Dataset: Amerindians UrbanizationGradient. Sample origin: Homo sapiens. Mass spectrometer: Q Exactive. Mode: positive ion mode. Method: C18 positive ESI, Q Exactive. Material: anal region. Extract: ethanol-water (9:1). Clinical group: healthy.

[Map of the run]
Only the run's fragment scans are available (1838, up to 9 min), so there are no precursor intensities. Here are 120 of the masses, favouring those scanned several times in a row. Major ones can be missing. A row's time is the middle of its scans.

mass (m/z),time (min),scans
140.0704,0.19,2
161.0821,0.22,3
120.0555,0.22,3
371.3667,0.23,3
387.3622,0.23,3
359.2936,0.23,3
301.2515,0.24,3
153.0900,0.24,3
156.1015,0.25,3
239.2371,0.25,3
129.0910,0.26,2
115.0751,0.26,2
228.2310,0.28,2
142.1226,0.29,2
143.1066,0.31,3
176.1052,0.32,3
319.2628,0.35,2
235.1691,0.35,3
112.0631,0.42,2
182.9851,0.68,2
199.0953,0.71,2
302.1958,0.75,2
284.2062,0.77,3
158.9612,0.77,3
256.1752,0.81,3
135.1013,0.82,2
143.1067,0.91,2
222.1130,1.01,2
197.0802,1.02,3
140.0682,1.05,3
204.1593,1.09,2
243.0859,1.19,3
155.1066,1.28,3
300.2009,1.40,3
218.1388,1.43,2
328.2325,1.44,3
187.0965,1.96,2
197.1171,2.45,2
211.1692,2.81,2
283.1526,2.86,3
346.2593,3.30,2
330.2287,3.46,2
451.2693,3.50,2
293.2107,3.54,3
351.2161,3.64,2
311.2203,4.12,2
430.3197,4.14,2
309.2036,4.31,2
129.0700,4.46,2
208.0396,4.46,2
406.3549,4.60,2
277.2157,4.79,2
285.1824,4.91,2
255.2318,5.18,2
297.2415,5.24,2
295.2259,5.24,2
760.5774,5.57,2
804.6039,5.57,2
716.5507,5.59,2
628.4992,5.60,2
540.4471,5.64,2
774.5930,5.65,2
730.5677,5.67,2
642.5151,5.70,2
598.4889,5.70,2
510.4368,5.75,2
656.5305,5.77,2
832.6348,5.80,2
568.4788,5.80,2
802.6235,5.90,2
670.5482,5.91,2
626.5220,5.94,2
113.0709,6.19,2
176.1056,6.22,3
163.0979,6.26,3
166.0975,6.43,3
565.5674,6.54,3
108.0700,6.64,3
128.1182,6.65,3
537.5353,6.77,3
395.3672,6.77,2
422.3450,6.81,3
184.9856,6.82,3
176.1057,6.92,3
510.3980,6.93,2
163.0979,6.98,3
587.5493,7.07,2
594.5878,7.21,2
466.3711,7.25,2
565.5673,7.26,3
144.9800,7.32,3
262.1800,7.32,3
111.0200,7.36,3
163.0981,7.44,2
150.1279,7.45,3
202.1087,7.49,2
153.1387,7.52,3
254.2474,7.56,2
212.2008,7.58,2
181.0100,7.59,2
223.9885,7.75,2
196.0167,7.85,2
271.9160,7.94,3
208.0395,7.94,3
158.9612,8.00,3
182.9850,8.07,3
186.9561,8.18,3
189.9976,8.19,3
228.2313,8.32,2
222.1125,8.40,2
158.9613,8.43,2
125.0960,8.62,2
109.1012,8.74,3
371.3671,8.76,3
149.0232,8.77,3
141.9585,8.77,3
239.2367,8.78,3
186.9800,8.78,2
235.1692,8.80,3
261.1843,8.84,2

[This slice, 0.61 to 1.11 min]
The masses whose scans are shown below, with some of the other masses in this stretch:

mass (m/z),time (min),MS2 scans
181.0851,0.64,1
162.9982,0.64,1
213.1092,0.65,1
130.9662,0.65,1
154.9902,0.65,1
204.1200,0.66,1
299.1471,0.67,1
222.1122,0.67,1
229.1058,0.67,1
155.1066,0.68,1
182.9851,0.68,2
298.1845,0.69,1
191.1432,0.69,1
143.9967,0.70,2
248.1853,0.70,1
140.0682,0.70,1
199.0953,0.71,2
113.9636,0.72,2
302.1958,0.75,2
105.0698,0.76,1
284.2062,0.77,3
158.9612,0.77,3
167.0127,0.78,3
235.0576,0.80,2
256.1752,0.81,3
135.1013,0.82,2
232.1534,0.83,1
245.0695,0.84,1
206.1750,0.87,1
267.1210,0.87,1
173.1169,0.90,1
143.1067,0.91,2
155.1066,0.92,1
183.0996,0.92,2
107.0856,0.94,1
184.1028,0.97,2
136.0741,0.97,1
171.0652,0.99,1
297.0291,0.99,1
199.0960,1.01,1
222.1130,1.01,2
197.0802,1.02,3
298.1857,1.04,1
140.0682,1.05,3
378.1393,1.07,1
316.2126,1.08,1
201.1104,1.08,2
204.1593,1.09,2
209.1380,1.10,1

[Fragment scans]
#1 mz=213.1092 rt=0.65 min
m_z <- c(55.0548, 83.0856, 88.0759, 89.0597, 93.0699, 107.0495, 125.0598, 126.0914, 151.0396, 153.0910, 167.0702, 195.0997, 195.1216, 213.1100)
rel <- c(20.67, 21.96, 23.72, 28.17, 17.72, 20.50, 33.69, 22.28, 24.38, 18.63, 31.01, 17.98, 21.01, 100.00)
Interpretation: Ion formula probably C9H18NaO4+. The call may need more than this one scan.
Peak assignments: m/z 213.1100 precursor; m/z 195.0997 C9H16NaO3+ (loss of H2O); m/z 153.0910 C9H13O2+; m/z 125.0598 C7H9O2+; m/z 107.0495 C7H7O+; m/z 93.0699 C7H9+; m/z 89.0597 C4H9O2+; m/z 83.0856 C6H11+; m/z 55.0548 C4H7+

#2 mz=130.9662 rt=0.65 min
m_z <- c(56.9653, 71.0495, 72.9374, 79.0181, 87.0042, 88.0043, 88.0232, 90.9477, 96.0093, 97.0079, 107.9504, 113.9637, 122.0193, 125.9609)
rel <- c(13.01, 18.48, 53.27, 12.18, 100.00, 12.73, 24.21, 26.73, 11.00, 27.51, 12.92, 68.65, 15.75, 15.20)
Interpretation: Likely iron adduct ion: FeC2H5NO2+.

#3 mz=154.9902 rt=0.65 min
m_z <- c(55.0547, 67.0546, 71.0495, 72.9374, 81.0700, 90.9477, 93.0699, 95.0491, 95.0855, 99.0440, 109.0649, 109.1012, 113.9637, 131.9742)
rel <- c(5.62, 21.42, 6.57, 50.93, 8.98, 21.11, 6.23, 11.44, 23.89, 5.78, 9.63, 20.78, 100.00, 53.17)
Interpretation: Likely iron adduct ion: FeC4H7N2O+.

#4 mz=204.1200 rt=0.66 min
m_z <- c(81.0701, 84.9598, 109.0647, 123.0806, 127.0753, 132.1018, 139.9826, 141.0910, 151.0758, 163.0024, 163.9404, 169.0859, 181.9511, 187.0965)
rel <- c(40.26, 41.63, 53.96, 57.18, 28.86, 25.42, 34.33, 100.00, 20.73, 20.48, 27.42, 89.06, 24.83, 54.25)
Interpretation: Ion formula probably C7H19NNaO4+. Another ion of the same compound would help confirm this.

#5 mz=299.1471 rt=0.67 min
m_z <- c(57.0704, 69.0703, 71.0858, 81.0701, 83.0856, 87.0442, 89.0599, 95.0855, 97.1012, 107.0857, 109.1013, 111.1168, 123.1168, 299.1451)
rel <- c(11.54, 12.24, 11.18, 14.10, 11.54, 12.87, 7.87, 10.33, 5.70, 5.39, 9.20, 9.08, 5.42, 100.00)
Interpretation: Fragments with one fitting formula: 123.1168 C9H15+, 111.1168 C8H15+, 109.1013 C8H13+, 107.0857 C8H11+, 97.1012 C7H13+, 95.0855 C7H11+, 89.0599 C4H9O2+, 87.0442 C4H7O2+, 83.0856 C6H11+, 81.0701 C6H9+, 71.0858 C5H11+, 69.0703 C5H9+, 57.0704 C4H9+. Commonly read as 89.0599 (polyethylene glycol unit), though other structures fit.

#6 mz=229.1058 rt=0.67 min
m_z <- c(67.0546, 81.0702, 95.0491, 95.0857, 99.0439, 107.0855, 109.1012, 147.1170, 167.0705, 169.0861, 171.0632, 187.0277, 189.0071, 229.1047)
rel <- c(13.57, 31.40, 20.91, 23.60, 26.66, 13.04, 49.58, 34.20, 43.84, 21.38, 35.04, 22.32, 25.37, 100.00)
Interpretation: Losses from the precursor: C2H4O2 to 169.0861. Fragments with one fitting formula: 109.1012 C8H13+, 107.0855 C8H11+, 95.0857 C7H11+, 81.0702 C6H9+, 67.0546 C5H7+.

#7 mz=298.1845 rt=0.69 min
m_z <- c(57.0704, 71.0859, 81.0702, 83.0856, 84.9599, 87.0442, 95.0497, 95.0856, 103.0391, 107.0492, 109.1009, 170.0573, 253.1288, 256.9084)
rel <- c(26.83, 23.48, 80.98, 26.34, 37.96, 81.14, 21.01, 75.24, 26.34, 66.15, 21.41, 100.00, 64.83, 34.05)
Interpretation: Ion formula probably C15H25N2O4+. The selected precursor is its M+1 isotope peak.

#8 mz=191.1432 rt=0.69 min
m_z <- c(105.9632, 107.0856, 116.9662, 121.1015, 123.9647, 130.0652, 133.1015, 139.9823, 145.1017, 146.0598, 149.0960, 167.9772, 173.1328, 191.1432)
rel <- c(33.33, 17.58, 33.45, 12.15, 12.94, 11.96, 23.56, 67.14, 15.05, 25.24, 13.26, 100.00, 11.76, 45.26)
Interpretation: Ion formula C13H19O+; adduct and structure open. A better scan would help confirm this. Some main peaks are unassigned, so the spectrum may be mixed.

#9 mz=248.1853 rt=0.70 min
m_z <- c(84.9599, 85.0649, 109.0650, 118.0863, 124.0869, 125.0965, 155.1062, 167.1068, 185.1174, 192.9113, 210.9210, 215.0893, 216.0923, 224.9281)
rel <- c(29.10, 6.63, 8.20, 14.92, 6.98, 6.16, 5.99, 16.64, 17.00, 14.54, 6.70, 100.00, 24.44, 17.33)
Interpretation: Ion formula probably C12H26NO4+. A better scan would help confirm this. Some main peaks are unassigned, so the spectrum may be mixed.

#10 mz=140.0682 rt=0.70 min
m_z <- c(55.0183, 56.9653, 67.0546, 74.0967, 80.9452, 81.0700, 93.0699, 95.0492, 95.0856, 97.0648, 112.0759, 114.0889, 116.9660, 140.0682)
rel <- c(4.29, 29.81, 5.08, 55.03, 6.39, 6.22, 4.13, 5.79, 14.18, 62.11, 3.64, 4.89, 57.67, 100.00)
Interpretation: Ion formula probably C5H11NNaO2+. The call may need more than this one scan. Some main peaks are unassigned, so the spectrum may be mixed.

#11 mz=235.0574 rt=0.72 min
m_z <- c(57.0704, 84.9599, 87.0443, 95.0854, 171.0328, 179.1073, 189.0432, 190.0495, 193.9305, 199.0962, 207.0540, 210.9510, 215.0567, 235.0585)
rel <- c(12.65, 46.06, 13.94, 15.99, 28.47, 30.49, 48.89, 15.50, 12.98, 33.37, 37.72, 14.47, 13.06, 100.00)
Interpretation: Ion formula probably C10H12NaO5+. Another ion of the same compound would help confirm this.

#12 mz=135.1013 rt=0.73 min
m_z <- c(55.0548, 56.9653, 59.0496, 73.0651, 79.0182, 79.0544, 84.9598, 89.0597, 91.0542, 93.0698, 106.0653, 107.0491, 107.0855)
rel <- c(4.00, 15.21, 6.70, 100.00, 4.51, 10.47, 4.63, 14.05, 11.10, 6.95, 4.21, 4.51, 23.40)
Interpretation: C6H15O3+; most likely C6H14O3 as [M+H]+. No structure assigned. A better scan would help confirm this.
Peak assignments: m/z 89.0597 C4H9O2+ (loss of C2H6O); m/z 73.0651 C4H9O+ (loss of C2H6O2); m/z 59.0496 C3H7O+ (loss of C3H8O2); m/z 55.0548 C4H7+
Chance of each structure for C6H14O3 [M+H]+: 2-(2-Ethoxyethoxy)ethanol, CCOCCOCCO 0.47; 2-(1-ethoxyethoxy)ethanol, CCOC(C)OCCO 0.03; none of these 0.50

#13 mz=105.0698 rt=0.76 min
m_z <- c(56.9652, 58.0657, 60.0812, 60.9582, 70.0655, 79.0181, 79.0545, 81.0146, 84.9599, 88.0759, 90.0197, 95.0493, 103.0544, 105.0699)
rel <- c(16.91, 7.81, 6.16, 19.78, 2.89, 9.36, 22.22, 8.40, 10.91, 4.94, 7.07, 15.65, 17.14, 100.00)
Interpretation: Fragments with one fitting formula: 103.0544 C8H7+, 79.0545 C6H7+.

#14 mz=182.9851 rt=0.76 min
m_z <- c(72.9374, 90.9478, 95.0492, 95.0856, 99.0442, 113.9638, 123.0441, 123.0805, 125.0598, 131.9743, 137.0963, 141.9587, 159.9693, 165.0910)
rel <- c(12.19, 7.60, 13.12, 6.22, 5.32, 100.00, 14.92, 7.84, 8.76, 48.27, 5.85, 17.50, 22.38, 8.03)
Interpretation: Likely iron adduct ion: FeC5H7N2O2+. A better scan would help confirm this.

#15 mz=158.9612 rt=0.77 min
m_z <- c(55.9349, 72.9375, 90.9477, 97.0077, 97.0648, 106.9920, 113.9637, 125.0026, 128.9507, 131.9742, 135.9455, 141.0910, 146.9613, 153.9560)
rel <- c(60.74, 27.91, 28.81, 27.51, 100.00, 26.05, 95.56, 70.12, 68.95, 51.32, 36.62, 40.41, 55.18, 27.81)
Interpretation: Likely iron adduct ion: FeC3H5NO3+.

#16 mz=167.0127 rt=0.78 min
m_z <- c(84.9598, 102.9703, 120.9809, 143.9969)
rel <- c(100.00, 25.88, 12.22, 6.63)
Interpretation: Likely inorganic or metal-containing ion.

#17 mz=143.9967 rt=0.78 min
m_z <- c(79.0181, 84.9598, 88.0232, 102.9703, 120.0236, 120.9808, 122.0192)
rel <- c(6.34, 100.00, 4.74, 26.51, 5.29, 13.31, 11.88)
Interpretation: Likely inorganic or metal-containing ion.

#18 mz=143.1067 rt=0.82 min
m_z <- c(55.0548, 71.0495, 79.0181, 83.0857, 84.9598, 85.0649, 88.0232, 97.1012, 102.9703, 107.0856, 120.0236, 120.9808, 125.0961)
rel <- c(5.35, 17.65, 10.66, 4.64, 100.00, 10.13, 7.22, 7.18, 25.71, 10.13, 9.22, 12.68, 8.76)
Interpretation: Ion formula probably C8H15O2+. Some main peaks are unassigned, so the spectrum may be mixed.

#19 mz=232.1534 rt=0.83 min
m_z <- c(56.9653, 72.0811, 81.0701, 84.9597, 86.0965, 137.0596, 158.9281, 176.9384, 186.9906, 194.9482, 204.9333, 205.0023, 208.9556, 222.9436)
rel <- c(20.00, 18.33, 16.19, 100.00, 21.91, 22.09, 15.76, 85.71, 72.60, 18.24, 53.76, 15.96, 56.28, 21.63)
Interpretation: Ion formula probably C11H22NO4+. Some main peaks are unassigned, so the spectrum may be mixed.

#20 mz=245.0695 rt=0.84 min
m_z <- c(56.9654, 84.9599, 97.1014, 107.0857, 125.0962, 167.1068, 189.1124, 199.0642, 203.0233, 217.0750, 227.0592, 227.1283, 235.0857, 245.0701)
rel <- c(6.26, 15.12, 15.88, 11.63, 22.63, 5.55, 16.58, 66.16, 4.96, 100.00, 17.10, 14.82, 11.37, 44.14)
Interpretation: Likely metal adduct ion.

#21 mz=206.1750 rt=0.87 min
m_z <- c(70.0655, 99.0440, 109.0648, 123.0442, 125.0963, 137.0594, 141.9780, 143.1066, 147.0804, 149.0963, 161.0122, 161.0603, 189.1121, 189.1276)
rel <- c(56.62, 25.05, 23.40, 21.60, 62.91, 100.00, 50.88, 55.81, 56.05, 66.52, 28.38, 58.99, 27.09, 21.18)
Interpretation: Ion formula probably C10H24NO3+.

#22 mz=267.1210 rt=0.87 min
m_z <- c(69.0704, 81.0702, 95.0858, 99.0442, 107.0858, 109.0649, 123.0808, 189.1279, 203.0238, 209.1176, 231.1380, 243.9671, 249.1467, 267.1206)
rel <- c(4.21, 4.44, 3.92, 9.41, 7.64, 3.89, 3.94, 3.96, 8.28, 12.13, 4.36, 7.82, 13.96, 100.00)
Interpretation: Ion formula probably C12H20NaO5+. Another ion of the same compound would help confirm this.
Peak assignments: m/z 267.1206 precursor; m/z 209.1176 C12H17O3+; m/z 123.0808 C8H11O+; m/z 109.0649 C7H9O+; m/z 107.0858 C8H11+; m/z 99.0442 C5H7O2+; m/z 95.0858 C7H11+; m/z 81.0702 C6H9+; m/z 69.0704 C5H9+

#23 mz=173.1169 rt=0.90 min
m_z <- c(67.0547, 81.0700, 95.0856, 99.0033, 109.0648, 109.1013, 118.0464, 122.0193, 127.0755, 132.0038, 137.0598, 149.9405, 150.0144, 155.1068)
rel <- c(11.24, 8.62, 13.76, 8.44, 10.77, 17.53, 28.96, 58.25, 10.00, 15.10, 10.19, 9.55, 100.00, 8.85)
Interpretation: C9H17O3+; most likely C9H16O3 as [M+H]+. No structure assigned. Some main peaks are unassigned, so the spectrum may be mixed.

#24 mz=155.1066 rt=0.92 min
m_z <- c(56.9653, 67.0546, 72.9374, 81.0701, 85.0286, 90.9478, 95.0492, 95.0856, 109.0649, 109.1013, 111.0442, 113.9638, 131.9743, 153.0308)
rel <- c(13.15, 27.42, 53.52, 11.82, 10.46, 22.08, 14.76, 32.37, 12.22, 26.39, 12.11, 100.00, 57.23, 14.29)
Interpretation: Comes out with scan 23, and the two masses fit one molecule, C9H16O3, as [M+H]+ there and [M+H-H2O]+ here. So this ion is probably C9H15O2+.

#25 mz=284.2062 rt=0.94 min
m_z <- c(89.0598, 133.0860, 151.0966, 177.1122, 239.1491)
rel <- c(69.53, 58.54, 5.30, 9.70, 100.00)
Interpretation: Tentatively 3,6,9,12,15-Pentaoxaheptadecan-1-ol, CCOCCOCCOCCOCCOCCO (C12H26O6, [M+NH4]+). Likely class: Organooxygen compounds.
Peak assignments: m/z 239.1491 C10H23O6+ (loss of C2H7N); m/z 151.0966 C6H15O4+; m/z 133.0860 C6H13O3+; m/z 89.0598 C4H9O2+
Chance of each structure for C12H26O6 [M+NH4]+: 3,6,9,12,15-Pentaoxaheptadecan-1-ol, CCOCCOCCOCCOCCOCCO 0.55; none of these 0.45

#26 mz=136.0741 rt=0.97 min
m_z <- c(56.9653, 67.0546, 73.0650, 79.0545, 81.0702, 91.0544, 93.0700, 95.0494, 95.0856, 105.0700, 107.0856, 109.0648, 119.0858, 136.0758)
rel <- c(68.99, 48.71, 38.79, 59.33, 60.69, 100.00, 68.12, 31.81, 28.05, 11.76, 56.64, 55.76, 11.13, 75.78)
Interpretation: Fragments with one fitting formula: 109.0648 C7H9O+, 105.0700 C8H9+, 95.0494 C6H7O+, 93.0700 C7H9+, 91.0544 C7H7+, 81.0702 C6H9+, 79.0545 C6H7+, 73.0650 C4H9O+, 67.0546 C5H7+. Commonly read as 91.0544 (benzyl or tropylium), though other structures fit.

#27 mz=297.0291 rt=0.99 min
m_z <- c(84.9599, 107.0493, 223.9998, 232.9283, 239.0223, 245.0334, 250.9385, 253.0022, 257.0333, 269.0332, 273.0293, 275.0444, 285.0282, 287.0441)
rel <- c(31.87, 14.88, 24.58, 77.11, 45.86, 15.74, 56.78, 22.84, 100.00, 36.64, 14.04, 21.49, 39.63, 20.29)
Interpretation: Fragments with one fitting formula: 107.0493 C7H7O+.

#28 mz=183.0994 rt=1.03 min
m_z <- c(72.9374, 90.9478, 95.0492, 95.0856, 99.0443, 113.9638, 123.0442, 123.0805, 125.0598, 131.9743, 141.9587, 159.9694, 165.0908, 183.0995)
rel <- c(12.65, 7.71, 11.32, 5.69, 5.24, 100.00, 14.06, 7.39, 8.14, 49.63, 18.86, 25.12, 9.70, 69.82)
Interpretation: Ion formula probably C6H11N6O+. A better scan would help confirm this. Some main peaks are unassigned, so the spectrum may be mixed.

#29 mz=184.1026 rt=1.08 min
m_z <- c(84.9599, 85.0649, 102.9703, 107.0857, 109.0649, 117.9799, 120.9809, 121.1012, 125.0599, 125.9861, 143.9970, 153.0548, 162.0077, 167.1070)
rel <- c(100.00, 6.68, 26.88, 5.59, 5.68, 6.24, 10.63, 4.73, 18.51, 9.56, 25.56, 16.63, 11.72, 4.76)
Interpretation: Fragments with one fitting formula: 107.0857 C8H11+.

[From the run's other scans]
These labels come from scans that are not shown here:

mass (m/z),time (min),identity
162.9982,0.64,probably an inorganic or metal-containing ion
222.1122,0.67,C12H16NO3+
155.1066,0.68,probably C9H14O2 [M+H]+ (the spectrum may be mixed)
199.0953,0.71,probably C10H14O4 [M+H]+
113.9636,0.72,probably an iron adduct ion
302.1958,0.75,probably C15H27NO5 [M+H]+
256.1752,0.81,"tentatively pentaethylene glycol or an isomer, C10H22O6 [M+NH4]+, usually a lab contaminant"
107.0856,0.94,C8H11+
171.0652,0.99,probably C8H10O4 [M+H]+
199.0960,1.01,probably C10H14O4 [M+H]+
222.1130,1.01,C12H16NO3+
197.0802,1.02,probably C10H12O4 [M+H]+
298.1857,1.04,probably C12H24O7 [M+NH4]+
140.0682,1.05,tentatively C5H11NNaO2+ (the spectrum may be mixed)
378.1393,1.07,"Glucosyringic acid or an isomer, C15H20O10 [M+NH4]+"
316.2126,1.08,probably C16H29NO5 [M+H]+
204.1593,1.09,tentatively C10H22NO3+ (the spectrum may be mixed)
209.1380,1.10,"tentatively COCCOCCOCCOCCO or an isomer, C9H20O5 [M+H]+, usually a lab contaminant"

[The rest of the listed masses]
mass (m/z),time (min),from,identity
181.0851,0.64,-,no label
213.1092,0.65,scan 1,tentatively C9H18NaO4+
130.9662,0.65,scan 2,probably an iron adduct ion
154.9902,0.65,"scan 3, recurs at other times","probably an iron adduct ion (perhaps background, or a peak's tail)"
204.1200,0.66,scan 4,tentatively C7H19NNaO4+
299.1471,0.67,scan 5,no label
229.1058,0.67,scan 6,no label
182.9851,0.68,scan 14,probably an iron adduct ion
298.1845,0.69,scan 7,perhaps an isotope peak of C15H25N2O4+
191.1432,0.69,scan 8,probably C13H19O+ (the spectrum may be mixed)
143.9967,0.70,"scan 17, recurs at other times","probably an inorganic or metal-containing ion (perhaps background, or a peak's tail)"
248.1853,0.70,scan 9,tentatively C12H26NO4+ (the spectrum may be mixed)
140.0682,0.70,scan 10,tentatively C5H11NNaO2+ (the spectrum may be mixed)
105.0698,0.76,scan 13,no label
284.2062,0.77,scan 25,"tentatively 3,6,9,12,15-Pentaoxaheptadecan-1-ol, C12H26O6 [M+NH4]+, usually a lab contaminant"
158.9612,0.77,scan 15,probably an iron adduct ion
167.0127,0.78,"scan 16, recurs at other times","probably an inorganic or metal-containing ion (perhaps background, or a peak's tail)"
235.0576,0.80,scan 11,tentatively C10H12NaO5+
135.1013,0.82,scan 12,probably C6H14O3 [M+H]+
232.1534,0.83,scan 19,tentatively C11H22NO4+ (the spectrum may be mixed)
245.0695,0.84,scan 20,probably a metal adduct ion
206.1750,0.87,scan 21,tentatively C10H24NO3+
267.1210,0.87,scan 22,tentatively C12H20NaO5+
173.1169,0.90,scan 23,probably C9H16O3 [M+H]+ (the spectrum may be mixed)
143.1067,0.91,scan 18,tentatively C8H15O2+ (the spectrum may be mixed)
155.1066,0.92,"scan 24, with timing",probably [M+H-H2O]+ of the molecule that gives 173.1169 (C9H16O3)
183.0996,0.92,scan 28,tentatively C6H11N6O+ (the spectrum may be mixed)
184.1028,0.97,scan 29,no label
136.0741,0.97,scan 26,no label
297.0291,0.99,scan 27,no label
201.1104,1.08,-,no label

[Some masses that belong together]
- At 0.90 min, 2 masses probably come from one molecule, C9H16O3: 173.1169 [M+H]+ and 155.1066 [M+H-H2O]+.